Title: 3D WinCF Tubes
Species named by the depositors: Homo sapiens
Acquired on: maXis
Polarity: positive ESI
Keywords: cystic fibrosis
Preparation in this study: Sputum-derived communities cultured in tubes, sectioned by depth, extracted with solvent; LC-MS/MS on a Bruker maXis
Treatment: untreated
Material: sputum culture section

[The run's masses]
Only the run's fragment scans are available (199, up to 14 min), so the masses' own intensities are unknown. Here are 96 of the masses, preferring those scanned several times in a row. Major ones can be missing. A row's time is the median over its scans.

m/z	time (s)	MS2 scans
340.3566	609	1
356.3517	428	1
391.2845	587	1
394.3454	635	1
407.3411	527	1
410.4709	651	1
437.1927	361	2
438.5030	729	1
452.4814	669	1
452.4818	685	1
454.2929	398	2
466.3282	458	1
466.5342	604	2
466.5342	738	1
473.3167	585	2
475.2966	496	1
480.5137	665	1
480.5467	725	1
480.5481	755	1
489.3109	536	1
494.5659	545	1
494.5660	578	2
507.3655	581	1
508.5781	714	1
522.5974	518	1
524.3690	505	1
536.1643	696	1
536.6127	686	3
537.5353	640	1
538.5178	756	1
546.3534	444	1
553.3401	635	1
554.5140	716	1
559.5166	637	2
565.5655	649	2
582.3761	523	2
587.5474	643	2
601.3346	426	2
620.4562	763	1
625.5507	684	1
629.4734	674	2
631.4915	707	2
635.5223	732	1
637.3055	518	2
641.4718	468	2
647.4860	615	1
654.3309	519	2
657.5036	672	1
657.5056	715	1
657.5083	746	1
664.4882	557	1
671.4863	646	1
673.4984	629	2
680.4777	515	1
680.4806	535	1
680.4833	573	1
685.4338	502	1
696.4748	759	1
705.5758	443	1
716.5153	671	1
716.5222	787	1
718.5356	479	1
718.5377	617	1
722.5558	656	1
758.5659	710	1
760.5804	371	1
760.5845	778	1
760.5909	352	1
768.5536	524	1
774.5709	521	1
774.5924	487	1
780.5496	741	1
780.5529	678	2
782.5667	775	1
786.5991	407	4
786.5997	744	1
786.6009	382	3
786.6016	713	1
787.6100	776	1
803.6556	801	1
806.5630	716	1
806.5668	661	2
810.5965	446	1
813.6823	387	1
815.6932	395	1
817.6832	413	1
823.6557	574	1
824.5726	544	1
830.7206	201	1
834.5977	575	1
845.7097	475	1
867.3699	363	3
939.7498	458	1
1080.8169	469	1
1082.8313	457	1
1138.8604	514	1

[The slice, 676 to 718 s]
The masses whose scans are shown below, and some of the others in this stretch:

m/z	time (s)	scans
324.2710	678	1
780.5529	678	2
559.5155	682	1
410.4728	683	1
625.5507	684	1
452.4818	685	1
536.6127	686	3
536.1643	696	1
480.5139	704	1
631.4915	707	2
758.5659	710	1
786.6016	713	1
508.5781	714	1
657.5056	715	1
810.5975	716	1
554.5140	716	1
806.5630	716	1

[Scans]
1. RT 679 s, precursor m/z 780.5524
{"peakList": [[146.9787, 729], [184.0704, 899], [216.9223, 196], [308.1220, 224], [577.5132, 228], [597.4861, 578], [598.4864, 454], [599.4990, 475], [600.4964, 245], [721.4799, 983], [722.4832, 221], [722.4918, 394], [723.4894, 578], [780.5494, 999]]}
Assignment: Tentative composition C42H80NNaO8P+. Class: Glycerophospholipids.
Peak formulas, by exact mass: 780.5494 = C42H80NNaO8P+ precursor; 723.4894 = C39H73NaO8P+ (loss of C3H7N); 721.4799 = C39H71NaO8P+ (loss of C3H9N)

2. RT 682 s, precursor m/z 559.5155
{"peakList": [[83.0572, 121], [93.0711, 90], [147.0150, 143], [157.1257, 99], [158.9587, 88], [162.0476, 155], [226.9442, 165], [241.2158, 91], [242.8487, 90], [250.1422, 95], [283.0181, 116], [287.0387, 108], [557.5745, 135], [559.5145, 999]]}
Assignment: Tentative composition C34H68N2NaO2+. This ion alone may not settle the call.

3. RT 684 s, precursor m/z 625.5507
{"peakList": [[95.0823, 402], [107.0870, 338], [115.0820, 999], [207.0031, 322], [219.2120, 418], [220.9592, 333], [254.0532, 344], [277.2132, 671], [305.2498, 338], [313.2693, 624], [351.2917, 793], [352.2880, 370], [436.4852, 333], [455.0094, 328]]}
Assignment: No formula scored well. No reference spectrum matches.

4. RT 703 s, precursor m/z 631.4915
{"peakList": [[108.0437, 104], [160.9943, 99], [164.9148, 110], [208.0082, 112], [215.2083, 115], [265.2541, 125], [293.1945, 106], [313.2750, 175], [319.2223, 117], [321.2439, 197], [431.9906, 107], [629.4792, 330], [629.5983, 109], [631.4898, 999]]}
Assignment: Tentative composition C39H67O6+. This scan alone may not settle the call.

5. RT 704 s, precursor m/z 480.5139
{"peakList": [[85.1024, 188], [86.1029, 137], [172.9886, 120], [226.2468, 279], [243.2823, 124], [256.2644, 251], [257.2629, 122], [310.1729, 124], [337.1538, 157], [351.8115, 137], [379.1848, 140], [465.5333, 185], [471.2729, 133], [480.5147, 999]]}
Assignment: Tentative composition C32H66NO+. Much of the strong signal is not assigned to this ion.

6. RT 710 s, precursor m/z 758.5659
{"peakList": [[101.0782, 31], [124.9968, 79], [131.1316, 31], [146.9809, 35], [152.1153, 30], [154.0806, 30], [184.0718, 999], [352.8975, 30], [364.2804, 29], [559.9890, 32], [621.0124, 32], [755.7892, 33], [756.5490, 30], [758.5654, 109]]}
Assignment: Ion C42H81NO8P+, likely [M+H]+ of C42H80NO8P; structure open. Class: Glycerophospholipids.

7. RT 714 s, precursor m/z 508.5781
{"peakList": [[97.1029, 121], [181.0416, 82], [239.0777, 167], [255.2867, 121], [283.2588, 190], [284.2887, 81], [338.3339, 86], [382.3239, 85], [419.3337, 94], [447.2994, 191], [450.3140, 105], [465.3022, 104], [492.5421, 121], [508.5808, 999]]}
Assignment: Tentative composition C35H74N+. This scan alone may not settle the call. Much of the strong signal is not assigned to this ion.

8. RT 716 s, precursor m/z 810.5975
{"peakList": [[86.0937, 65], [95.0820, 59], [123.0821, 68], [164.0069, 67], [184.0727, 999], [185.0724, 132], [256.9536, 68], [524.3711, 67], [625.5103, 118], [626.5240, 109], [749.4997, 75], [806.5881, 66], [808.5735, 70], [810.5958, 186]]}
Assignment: Probably PC 38:4, C46H84NO8P, as [M+H]+.
Peak formulas, by exact mass: 810.5958 = C46H85NO8P+ precursor; 625.5103 = C34H74O7P+; 524.3711 = C26H55NO7P+

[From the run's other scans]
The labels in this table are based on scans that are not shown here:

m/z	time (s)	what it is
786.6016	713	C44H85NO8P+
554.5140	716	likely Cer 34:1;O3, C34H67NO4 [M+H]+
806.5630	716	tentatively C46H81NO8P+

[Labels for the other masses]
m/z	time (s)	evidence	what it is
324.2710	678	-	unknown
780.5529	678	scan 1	tentatively C42H80NNaO8P+
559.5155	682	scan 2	tentatively C34H68N2NaO2+
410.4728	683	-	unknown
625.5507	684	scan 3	unknown
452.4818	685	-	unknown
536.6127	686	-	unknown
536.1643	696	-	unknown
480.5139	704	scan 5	tentatively C32H66NO+ (the spectrum may be mixed)
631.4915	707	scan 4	tentatively C39H67O6+
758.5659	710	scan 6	probably C42H80NO8P [M+H]+
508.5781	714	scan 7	tentatively C35H74N+ (the spectrum may be mixed)
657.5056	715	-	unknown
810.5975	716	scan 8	likely PC 38:4, C46H84NO8P [M+H]+